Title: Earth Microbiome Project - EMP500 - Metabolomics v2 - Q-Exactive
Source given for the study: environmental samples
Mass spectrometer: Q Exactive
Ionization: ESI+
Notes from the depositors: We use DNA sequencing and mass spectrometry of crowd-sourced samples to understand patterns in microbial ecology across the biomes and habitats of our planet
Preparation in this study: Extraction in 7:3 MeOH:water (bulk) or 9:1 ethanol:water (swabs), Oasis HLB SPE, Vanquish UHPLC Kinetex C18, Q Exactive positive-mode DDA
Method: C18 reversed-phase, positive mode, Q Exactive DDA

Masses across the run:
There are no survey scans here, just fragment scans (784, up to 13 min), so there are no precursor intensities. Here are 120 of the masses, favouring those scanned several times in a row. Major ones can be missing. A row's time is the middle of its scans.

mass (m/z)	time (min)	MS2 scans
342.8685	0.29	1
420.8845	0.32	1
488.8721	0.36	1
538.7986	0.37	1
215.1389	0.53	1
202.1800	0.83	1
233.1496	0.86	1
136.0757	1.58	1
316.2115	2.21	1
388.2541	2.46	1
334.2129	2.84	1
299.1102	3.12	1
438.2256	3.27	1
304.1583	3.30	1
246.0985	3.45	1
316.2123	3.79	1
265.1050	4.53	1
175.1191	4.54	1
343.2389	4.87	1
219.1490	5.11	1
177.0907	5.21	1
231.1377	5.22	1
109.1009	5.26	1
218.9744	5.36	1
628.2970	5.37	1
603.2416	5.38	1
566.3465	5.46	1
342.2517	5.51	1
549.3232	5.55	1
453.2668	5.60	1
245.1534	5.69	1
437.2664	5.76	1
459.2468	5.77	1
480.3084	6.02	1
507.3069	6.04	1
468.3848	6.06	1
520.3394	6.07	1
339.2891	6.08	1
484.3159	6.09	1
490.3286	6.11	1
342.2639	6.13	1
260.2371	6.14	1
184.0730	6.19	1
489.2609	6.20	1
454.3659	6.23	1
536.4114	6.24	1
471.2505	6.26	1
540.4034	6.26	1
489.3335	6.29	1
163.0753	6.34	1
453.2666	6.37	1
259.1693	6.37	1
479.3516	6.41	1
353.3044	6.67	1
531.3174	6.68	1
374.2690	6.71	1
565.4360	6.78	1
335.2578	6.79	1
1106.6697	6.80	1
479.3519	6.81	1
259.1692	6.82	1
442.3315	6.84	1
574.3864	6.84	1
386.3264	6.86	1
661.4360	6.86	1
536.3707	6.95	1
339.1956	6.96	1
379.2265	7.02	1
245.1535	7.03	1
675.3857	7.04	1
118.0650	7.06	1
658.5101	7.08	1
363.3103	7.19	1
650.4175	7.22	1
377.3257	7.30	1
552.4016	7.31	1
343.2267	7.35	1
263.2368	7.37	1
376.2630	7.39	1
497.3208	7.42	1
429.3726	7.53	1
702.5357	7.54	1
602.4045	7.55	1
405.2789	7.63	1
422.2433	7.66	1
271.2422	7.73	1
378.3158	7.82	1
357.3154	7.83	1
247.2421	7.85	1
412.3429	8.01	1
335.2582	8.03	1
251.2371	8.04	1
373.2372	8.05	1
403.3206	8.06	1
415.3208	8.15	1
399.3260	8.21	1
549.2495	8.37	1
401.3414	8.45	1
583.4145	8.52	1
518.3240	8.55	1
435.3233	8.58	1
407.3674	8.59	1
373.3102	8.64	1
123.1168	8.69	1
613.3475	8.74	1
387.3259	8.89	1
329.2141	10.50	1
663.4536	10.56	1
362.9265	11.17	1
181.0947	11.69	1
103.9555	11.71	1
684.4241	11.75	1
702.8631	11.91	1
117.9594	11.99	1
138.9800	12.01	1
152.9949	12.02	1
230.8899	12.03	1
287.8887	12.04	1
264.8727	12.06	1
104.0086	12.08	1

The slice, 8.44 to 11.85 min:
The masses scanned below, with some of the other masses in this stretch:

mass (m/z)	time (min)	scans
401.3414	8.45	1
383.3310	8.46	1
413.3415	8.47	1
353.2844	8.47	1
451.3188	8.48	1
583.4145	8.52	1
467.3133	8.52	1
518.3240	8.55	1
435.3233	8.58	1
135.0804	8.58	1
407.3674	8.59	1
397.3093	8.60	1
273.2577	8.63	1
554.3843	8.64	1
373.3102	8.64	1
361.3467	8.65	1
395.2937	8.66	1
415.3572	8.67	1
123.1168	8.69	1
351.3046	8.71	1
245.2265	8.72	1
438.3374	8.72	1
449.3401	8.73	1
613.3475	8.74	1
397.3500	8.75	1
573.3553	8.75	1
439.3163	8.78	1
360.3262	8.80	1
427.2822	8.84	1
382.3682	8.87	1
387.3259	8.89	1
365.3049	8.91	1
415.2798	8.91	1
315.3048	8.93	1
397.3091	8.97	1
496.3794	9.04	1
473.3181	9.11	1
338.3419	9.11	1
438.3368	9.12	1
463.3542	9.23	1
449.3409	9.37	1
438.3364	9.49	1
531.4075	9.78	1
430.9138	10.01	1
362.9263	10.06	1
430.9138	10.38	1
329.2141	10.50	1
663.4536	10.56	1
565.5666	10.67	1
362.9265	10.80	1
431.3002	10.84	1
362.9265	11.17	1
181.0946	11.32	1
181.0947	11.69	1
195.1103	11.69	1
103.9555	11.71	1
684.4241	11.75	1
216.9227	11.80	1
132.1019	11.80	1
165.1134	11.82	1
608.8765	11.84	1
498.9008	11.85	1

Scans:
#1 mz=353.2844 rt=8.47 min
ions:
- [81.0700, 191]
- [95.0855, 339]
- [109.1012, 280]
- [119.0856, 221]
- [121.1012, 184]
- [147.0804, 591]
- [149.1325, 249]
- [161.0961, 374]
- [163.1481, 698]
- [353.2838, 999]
Ion formula C25H37O+; adduct and structure open.
Peaks: 353.2838: C25H37O+ (precursor); 163.1481: C12H19+; 161.0961: C11H13O+; 149.1325: C11H17+; 147.0804: C10H11O+; 119.0856: C9H11+; 109.1012: C8H13+; 95.0855: C7H11+; 81.0700: C6H9+

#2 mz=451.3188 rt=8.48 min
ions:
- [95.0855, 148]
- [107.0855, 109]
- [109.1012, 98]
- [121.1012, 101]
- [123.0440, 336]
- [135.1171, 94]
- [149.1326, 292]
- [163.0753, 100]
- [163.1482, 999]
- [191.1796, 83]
Tentative composition C28H44NaO3+. This ion alone may not settle the call.
Peaks: 191.1796: C14H23+; 163.1482: C12H19+; 163.0753: C10H11O2+; 149.1326: C11H17+; 123.0440: C7H7O2+; 109.1012: C8H13+; 107.0855: C8H11+; 95.0855: C7H11+

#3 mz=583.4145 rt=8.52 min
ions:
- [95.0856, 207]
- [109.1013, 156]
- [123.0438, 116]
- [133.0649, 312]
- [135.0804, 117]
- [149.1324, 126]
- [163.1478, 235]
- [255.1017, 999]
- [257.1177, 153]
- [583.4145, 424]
Tentative composition C40H55O3+.
Peaks: 583.4145: C40H55O3+ (precursor); 257.1177: C16H17O3+; 255.1017: C16H15O3+; 163.1478: C12H19+; 149.1324: C11H17+; 135.0804: C9H11O+; 133.0649: C9H9O+; 123.0438: C7H7O2+; 109.1013: C8H13+; 95.0856: C7H11+

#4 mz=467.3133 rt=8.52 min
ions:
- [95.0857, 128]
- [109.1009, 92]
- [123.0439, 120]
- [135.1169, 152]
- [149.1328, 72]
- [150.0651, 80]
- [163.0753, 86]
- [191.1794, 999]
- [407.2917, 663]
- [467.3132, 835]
Tentative composition C28H44NaO4+. This ion alone may not settle the call.
Peaks: 467.3132: C28H44NaO4+ (precursor); 407.2917: C26H40NaO2+ loss of C2H4O2; 191.1794: C14H23+; 163.0753: C10H11O2+; 149.1328: C11H17+; 123.0439: C7H7O2+; 109.1009: C8H13+; 95.0857: C7H11+

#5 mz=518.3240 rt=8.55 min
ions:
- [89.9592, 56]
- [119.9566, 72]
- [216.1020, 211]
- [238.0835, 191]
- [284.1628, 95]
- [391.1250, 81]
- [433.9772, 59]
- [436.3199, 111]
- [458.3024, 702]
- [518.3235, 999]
Likely formula C31H45NO4 ([M+Na]+, ion C31H45NNaO4+).
Peaks: 518.3235: C31H45NNaO4+ (precursor); 458.3024: C29H41NNaO2+ loss of C2H4O2; 284.1628: C16H23NNaO2+; 238.0835: C13H13NNaO2+; 216.1020: C13H14NO2+

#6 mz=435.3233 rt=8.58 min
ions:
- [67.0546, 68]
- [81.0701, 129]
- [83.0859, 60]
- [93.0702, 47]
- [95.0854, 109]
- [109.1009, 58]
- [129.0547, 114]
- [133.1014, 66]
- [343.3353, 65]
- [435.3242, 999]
Ion formula C28H44NaO2+; adduct and structure open. This ion alone may not settle the call.
Peaks: 435.3242: C28H44NaO2+ (precursor); 343.3353: C25H43+ loss of C3HNaO2; 133.1014: C10H13+; 109.1009: C8H13+; 95.0854: C7H11+; 93.0702: C7H9+; 83.0859: C6H11+; 81.0701: C6H9+; 67.0546: C5H7+

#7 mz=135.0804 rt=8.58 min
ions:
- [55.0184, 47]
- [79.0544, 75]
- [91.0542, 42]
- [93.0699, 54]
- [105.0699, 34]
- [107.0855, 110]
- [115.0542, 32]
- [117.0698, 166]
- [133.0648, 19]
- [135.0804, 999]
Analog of cinnamaldehyde (O=CC=Cc1ccccc1); mass difference +2.0157, +H2. Likely C9H10O, observed as [M+H]+. Reads as two more hydrogens (a reduced form). Treat the relationship as a lead only.
Peaks: 135.0804: C9H11O+ (precursor); 117.0698: C9H9+ loss of H2O; 107.0855: C8H11+ loss of CO; 105.0699: C8H9+ loss of CH2O; 93.0699: C7H9+ loss of C2H2O; 91.0542: C7H7+ loss of C2H4O; 79.0544: C6H7+ loss of C3H4O; 55.0184: C3H3O+ loss of C6H8

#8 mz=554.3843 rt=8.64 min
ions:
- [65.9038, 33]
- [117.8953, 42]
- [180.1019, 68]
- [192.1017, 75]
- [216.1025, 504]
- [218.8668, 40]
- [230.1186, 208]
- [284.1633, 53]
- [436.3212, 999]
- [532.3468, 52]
Likely formula C34H51NO5 ([M+H]+, ion C34H52NO5+).
Peaks: 436.3212: C29H42NO2+; 284.1633: C18H22NO2+; 216.1025: C13H14NO2+; 192.1017: C11H14NO2+; 180.1019: C10H14NO2+

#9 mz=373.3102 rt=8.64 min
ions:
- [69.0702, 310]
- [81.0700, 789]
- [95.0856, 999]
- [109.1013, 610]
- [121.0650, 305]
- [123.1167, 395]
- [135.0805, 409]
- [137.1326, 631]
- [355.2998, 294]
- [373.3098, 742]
Ion formula C25H41O2+; adduct and structure open. Likely class: Prenol lipids.
Peaks: 373.3098: C25H41O2+ (precursor); 355.2998: C25H39O+ loss of H2O; 137.1326: C10H17+; 135.0805: C9H11O+; 123.1167: C9H15+; 121.0650: C8H9O+; 109.1013: C8H13+; 95.0856: C7H11+; 81.0700: C6H9+; 69.0702: C5H9+

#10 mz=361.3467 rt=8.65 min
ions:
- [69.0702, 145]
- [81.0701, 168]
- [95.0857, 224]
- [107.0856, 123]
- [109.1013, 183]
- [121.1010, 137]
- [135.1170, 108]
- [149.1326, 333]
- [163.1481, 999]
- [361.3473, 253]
Ion formula C25H45O+; adduct and structure open.
Peaks: 361.3473: C25H45O+ (precursor); 163.1481: C12H19+; 149.1326: C11H17+; 109.1013: C8H13+; 107.0856: C8H11+; 95.0857: C7H11+; 81.0701: C6H9+; 69.0702: C5H9+

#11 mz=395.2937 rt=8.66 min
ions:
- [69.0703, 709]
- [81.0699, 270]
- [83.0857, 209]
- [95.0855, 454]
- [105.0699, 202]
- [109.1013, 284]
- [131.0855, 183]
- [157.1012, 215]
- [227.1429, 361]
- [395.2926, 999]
Tentative composition C25H40NaO2+. This ion alone may not settle the call.
Peaks: 395.2926: C25H40NaO2+ (precursor); 227.1429: C16H19O+; 157.1012: C12H13+; 131.0855: C10H11+; 109.1013: C8H13+; 105.0699: C8H9+; 95.0855: C7H11+; 83.0857: C6H11+; 81.0699: C6H9+; 69.0703: C5H9+

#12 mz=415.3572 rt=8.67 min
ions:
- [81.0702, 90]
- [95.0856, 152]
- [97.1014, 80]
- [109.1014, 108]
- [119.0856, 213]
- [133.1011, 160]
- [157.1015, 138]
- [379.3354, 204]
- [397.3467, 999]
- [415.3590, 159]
Likely formula C28H46O2 ([M+H]+, ion C28H47O2+).
Peaks: 415.3590: C28H47O2+ (precursor); 397.3467: C28H45O+ loss of H2O; 379.3354: C28H43+ loss of 2 H2O; 157.1015: C12H13+; 133.1011: C10H13+; 119.0856: C9H11+; 109.1014: C8H13+; 97.1014: C7H13+; 95.0856: C7H11+; 81.0702: C6H9+

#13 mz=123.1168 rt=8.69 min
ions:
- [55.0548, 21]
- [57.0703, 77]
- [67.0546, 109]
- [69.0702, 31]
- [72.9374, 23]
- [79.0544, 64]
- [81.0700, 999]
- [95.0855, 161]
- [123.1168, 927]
Ion formula C9H15+; adduct and structure open.
Peaks: 123.1168: C9H15+ (precursor); 95.0855: C7H11+ loss of C2H4; 81.0700: C6H9+ loss of C3H6; 79.0544: C6H7+ loss of C3H8; 67.0546: C5H7+ loss of C4H8; 57.0703: C4H9+ loss of C5H6

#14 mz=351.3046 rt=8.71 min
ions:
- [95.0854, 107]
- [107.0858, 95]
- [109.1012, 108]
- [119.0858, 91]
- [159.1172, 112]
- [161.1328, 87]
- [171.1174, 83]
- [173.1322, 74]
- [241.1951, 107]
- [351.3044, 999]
Tentative composition C26H39+.
Peaks: 351.3044: C26H39+ (precursor); 241.1951: C18H25+; 173.1322: C13H17+; 171.1174: C13H15+; 161.1328: C12H17+; 159.1172: C12H15+; 119.0858: C9H11+; 109.1012: C8H13+; 107.0858: C8H11+; 95.0854: C7H11+

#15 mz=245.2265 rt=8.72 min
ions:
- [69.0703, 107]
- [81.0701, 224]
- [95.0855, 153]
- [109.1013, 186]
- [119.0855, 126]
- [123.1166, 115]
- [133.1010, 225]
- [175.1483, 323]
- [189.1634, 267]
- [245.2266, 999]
Ion formula C18H29+; adduct and structure open.
Peaks: 245.2266: C18H29+ (precursor); 189.1634: C14H21+ loss of C4H8; 175.1483: C13H19+ loss of C5H10; 133.1010: C10H13+; 123.1166: C9H15+; 119.0855: C9H11+; 109.1013: C8H13+; 95.0855: C7H11+; 81.0701: C6H9+; 69.0703: C5H9+

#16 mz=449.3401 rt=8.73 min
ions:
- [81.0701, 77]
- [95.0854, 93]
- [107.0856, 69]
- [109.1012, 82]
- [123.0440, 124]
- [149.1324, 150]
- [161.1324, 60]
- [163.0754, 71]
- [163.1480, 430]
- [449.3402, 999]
Tentative composition C31H45O2+. Likely class: Prenol lipids.
Peaks: 449.3402: C31H45O2+ (precursor); 163.1480: C12H19+; 163.0754: C10H11O2+; 161.1324: C12H17+; 149.1324: C11H17+; 123.0440: C7H7O2+; 109.1012: C8H13+; 107.0856: C8H11+; 95.0854: C7H11+; 81.0701: C6H9+

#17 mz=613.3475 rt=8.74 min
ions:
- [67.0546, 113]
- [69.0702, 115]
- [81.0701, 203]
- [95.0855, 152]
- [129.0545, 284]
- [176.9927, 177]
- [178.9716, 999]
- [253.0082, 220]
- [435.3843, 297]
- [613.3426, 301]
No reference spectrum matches. No confident formula. By mass alone: 129.0545 C6H9O3+, 95.0855 C7H11+, 81.0701 C6H9+, 69.0702 C5H9+, 67.0546 C5H7+.

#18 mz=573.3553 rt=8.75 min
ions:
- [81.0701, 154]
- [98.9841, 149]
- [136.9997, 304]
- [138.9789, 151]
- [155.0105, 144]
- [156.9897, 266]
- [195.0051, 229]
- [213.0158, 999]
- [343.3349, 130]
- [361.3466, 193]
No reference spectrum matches. Tentative formulas, best first: C30H54O8P+, score 0.41. By mass alone: 81.0701 C6H9+.

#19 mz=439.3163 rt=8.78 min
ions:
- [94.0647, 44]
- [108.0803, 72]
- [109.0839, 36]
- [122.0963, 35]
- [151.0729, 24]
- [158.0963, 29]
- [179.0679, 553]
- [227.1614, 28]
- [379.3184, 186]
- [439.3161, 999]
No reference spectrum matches. No confident formula. By mass alone: 158.0963 C11H12N+, 122.0963 C8H12N+, 108.0803 C7H10N+, 94.0647 C6H8N+.

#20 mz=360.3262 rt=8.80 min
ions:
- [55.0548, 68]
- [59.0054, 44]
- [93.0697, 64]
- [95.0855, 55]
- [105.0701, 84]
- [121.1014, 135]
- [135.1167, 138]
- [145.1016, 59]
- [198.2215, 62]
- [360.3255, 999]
Ion formula C24H42NO+; adduct and structure open.
Peaks: 360.3255: C24H42NO+ (precursor); 198.2215: C13H28N+; 145.1016: C11H13+; 105.0701: C8H9+; 95.0855: C7H11+; 93.0697: C7H9+; 55.0548: C4H7+
Structure candidates for C24H41NO [M+H]+, most likely first: pachyaximine A, COC1CCC2(C)C(=CCC3C2CCC2(C)C3CCC2C(C)N(C)C)C1 26%; CC(CCCN)C1CCC2C3CC=C4CC(O)CCC4(C)C3CCC12C 11%; CC(C)=CCCC(C)=CCCCN1CC=C2C(C)(CCC(O)C2(C)C)C1 5%; CC12CCC3C(CCC4CC(N5CCCCC5)CCC43C)C1CCC2O 4%; something else 54%

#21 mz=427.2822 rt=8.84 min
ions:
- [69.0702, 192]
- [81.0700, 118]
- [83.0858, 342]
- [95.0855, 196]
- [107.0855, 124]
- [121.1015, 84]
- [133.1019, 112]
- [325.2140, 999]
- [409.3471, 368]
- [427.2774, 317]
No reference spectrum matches. No confident formula. By mass alone: 133.1019 C10H13+, 107.0855 C8H11+, 95.0855 C7H11+, 83.0858 C6H11+, 81.0700 C6H9+, 69.0702 C5H9+.

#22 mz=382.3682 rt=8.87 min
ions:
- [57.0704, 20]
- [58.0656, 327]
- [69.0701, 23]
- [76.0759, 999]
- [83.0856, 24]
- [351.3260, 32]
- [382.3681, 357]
Ion formula C24H48NO2+; adduct and structure open.
Peaks: 382.3681: C24H48NO2+ (precursor); 76.0759: C3H10NO+; 58.0656: C3H8N+

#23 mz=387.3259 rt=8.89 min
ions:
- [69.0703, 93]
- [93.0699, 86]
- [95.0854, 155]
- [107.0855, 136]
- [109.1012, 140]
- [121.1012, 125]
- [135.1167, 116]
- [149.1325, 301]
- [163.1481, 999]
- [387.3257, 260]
Ion formula C26H43O2+; adduct and structure open. Likely class: Prenol lipids.
Peaks: 387.3257: C26H43O2+ (precursor); 163.1481: C12H19+; 149.1325: C11H17+; 109.1012: C8H13+; 107.0855: C8H11+; 95.0854: C7H11+; 93.0699: C7H9+; 69.0703: C5H9+

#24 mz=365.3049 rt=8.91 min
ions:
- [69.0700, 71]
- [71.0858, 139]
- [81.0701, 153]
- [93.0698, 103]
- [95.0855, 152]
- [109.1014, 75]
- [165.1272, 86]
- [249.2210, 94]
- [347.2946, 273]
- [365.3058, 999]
Ion formula C23H41O3+; adduct and structure open. Likely class: Hydroxy acids and derivatives.
Peaks: 365.3058: C23H41O3+ (precursor); 347.2946: C23H39O2+ loss of H2O; 249.2210: C17H29O+; 165.1272: C11H17O+; 109.1014: C8H13+; 95.0855: C7H11+; 93.0698: C7H9+; 81.0701: C6H9+; 71.0858: C5H11+; 69.0700: C5H9+

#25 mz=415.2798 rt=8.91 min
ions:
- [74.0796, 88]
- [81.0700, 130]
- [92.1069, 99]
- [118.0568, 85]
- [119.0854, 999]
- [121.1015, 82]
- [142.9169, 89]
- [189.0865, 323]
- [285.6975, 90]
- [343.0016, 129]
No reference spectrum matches. Tentative formulas, best first: C21H39N2O6+, score 0.32. By mass alone: 119.0854 C9H11+, 81.0700 C6H9+.

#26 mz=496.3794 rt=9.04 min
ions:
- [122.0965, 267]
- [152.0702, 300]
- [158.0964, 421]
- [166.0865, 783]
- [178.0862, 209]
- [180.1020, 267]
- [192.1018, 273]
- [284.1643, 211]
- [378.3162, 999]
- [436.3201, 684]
Tentative composition C32H50NO3+. A better scan would help confirm this.
Peaks: 436.3201: C29H42NO2+ loss of C3H8O; 378.3162: C27H40N+; 284.1643: C18H22NO2+; 192.1018: C11H14NO2+; 180.1020: C10H14NO2+; 178.0862: C10H12NO2+; 166.0865: C9H12NO2+; 158.0964: C11H12N+; 152.0702: C8H10NO2+; 122.0965: C8H12N+

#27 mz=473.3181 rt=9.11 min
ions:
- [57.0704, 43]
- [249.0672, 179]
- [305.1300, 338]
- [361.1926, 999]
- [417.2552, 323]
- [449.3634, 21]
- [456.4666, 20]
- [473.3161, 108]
Likely formula C29H45O3P ([M+H]+, ion C29H46O3P+). Likely class: Benzene and substituted derivatives.
Peaks: 473.3161: C29H46O3P+ (precursor); 417.2552: C25H38O3P+ loss of C4H8; 361.1926: C21H30O3P+; 305.1300: C17H22O3P+; 249.0672: C13H14O3P+; 57.0704: C4H9+
Structure candidates for C29H45O3P [M+H]+, most likely first: CC(C)(C)c1ccc(OP(C)(=O)Oc2ccc(C(C)(C)C)cc2C(C)(C)C)c(C(C)(C)C)c1 25%; bis(2,4-ditert-butylphenyl) methyl phosphite, COP(Oc1ccc(C(C)(C)C)cc1C(C)(C)C)Oc1ccc(C(C)(C)C)cc1C(C)(C)C 14%; Cc1cc(C(C)(C)C)c(OP(O)Oc2ccc(C(C)(C)C)cc2C(C)(C)C)c(C(C)(C)C)c1 11%; something else 50%

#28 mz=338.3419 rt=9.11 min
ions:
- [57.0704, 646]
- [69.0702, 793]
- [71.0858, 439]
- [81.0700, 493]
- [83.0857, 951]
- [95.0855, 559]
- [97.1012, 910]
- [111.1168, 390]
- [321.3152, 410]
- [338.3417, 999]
Likely formula C22H43NO ([M+H]+, ion C22H44NO+). Likely class: Fatty Acyls.
Peaks: 338.3417: C22H44NO+ (precursor); 321.3152: C22H41O+ loss of NH3; 111.1168: C8H15+; 97.1012: C7H13+; 95.0855: C7H11+; 83.0857: C6H11+; 81.0700: C6H9+; 71.0858: C5H11+; 69.0702: C5H9+; 57.0704: C4H9+

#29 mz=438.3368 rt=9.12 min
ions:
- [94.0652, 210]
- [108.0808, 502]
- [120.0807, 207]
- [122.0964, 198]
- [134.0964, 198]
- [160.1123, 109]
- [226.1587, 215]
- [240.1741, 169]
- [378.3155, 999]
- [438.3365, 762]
Ion formula C29H44NO2+; adduct and structure open.
Peaks: 438.3365: C29H44NO2+ (precursor); 378.3155: C27H40N+ loss of C2H4O2; 240.1741: C17H22N+; 226.1587: C16H20N+; 160.1123: C11H14N+; 134.0964: C9H12N+; 122.0964: C8H12N+; 120.0807: C8H10N+; 108.0808: C7H10N+; 94.0652: C6H8N+

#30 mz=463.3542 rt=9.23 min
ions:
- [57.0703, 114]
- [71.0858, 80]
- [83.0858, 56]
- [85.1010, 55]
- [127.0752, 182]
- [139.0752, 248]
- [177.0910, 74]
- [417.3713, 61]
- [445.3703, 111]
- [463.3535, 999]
Tentative composition C30H48NaO2+. This ion alone may not settle the call.
Peaks: 463.3535: C30H48NaO2+ (precursor); 177.0910: C11H13O2+; 139.0752: C8H11O2+; 127.0752: C7H11O2+; 85.1010: C6H13+; 83.0858: C6H11+; 71.0858: C5H11+; 57.0703: C4H9+

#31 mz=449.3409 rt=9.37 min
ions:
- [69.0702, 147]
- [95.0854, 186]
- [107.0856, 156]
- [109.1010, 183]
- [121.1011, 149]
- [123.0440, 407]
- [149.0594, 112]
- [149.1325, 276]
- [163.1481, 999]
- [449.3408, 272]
Tentative composition C31H45O2+. Likely class: Prenol lipids.
Peaks: 449.3408: C31H45O2+ (precursor); 163.1481: C12H19+; 149.1325: C11H17+; 149.0594: C9H9O2+; 123.0440: C7H7O2+; 109.1010: C8H13+; 107.0856: C8H11+; 95.0854: C7H11+; 69.0702: C5H9+

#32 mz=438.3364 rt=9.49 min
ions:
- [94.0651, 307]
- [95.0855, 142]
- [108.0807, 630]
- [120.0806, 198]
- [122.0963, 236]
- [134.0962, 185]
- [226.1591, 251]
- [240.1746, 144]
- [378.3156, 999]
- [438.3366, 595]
Ion formula C29H44NO2+; adduct and structure open.
Peaks: 438.3366: C29H44NO2+ (precursor); 378.3156: C27H40N+ loss of C2H4O2; 240.1746: C17H22N+; 226.1591: C16H20N+; 134.0962: C9H12N+; 122.0963: C8H12N+; 120.0806: C8H10N+; 108.0807: C7H10N+; 95.0855: C7H11+; 94.0651: C6H8N+

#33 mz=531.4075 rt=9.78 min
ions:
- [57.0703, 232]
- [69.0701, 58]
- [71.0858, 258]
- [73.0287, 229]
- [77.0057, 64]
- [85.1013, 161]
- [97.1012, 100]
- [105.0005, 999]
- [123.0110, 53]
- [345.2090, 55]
Likely CCCCCCCCCCCCOC(=O)CCSCCC(=O)OCCCCCCC(O)CCCCC or a close isomer (C30H58O5S, [M+H]+). Likely class: Carboxylic acids and derivatives.
Peaks: 345.2090: C18H33O4S+; 123.0110: C3H7O3S+; 105.0005: C3H5O2S+; 97.1012: C7H13+; 85.1013: C6H13+; 77.0057: C2H5OS+; 73.0287: C3H5O2+; 71.0858: C5H11+; 69.0701: C5H9+; 57.0703: C4H9+

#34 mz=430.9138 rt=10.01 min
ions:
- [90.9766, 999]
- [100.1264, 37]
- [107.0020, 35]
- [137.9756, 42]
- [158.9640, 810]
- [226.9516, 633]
Likely salt cluster ion.

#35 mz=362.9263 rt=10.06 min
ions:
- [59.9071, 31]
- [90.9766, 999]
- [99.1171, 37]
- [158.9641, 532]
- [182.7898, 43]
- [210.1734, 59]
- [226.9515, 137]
Likely salt cluster ion.

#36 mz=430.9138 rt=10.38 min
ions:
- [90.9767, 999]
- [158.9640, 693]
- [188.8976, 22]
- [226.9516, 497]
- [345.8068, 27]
Likely salt cluster ion.

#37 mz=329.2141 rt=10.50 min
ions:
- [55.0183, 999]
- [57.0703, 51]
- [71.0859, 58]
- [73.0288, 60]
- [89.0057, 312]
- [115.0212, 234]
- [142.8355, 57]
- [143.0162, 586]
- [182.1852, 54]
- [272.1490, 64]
Formula only (level 4): ion C18H33O3S+; adduct uncertain.
Peaks: 143.0162: C6H7O2S+; 115.0212: C5H7OS+; 89.0057: C3H5OS+; 73.0288: C3H5O2+; 71.0859: C5H11+; 57.0703: C4H9+; 55.0183: C3H3O+

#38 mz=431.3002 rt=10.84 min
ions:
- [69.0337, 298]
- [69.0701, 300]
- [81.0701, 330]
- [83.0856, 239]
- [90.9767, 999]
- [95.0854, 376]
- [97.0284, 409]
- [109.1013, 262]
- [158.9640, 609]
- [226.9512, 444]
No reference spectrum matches. No confident formula. By mass alone: 109.1013 C8H13+, 97.0284 C5H5O2+, 95.0854 C7H11+, 83.0856 C6H11+, 81.0701 C6H9+, 69.0701 C5H9+, 69.0337 C4H5O+.

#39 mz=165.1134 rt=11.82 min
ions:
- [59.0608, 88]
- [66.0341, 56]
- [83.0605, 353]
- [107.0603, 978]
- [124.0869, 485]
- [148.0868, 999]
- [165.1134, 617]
Ion formula C8H13N4+; adduct and structure open.
Peaks: 165.1134: C8H13N4+ (precursor); 148.0868: C8H10N3+ loss of NH3; 124.0869: C6H10N3+ loss of C2H3N; 107.0603: C6H7N2+ loss of C2H6N2; 83.0605: C4H7N2+ loss of C4H6N2; 66.0341: C4H4N+ loss of C4H9N3; 59.0608: C2H7N2+

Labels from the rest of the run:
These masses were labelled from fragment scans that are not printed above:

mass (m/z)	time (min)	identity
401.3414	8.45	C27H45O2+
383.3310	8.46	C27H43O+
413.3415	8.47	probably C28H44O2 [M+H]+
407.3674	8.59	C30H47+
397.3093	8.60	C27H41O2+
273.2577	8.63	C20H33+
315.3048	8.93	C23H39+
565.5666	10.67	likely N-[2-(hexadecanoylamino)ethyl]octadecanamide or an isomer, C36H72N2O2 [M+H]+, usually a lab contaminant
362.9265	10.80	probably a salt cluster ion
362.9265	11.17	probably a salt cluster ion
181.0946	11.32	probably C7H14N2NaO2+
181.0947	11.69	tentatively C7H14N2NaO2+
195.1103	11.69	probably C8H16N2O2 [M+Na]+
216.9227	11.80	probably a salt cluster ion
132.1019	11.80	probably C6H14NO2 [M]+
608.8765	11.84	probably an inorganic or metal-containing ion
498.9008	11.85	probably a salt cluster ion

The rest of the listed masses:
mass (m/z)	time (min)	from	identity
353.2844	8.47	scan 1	C25H37O+
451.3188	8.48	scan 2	tentatively C28H44NaO3+
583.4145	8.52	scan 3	tentatively C40H55O3+
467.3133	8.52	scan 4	tentatively C28H44NaO4+
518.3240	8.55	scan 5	probably C31H45NO4 [M+Na]+
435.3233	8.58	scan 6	probably C28H44NaO2+
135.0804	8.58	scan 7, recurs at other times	probably C9H10O [M+H]+ (perhaps background, or a peak's tail)
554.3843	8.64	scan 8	probably C34H51NO5 [M+H]+
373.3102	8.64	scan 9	C25H41O2+
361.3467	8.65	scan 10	C25H45O+
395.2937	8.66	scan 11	tentatively C25H40NaO2+
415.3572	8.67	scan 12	probably C28H46O2 [M+H]+
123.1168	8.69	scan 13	C9H15+
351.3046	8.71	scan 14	tentatively C26H39+
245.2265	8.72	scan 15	C18H29+
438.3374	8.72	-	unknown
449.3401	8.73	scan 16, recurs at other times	tentatively C31H45O2+ (perhaps background, or a peak's tail)
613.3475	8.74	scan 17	unknown
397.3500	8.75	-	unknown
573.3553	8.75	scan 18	unknown
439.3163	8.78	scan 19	unknown
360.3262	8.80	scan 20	C24H42NO+
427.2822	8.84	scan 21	unknown
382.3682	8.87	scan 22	C24H48NO2+
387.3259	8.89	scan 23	C26H43O2+
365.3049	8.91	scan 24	C23H41O3+
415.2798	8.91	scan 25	unknown
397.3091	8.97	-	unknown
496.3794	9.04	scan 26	tentatively C32H50NO3+
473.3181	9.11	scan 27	probably C29H45O3P [M+H]+
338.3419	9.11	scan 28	probably C22H43NO [M+H]+
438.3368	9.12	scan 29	C29H44NO2+
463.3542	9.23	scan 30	tentatively C30H48NaO2+
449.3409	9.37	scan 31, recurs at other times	tentatively C31H45O2+ (perhaps background, or a peak's tail)
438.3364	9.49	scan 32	C29H44NO2+
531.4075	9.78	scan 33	likely CCCCCCCCCCCCOC(=O)CCSCCC(=O)OCCCCCCC(O)CCCCC or an isomer, C30H58O5S [M+H]+, usually a lab contaminant
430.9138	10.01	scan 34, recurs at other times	probably a salt cluster ion (perhaps background, or a peak's tail)
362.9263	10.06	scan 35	probably a salt cluster ion
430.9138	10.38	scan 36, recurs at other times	probably a salt cluster ion (perhaps background, or a peak's tail)
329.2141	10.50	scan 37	C18H33O3S+
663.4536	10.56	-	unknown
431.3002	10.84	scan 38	unknown
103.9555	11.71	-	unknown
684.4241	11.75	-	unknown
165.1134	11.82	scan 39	C8H13N4+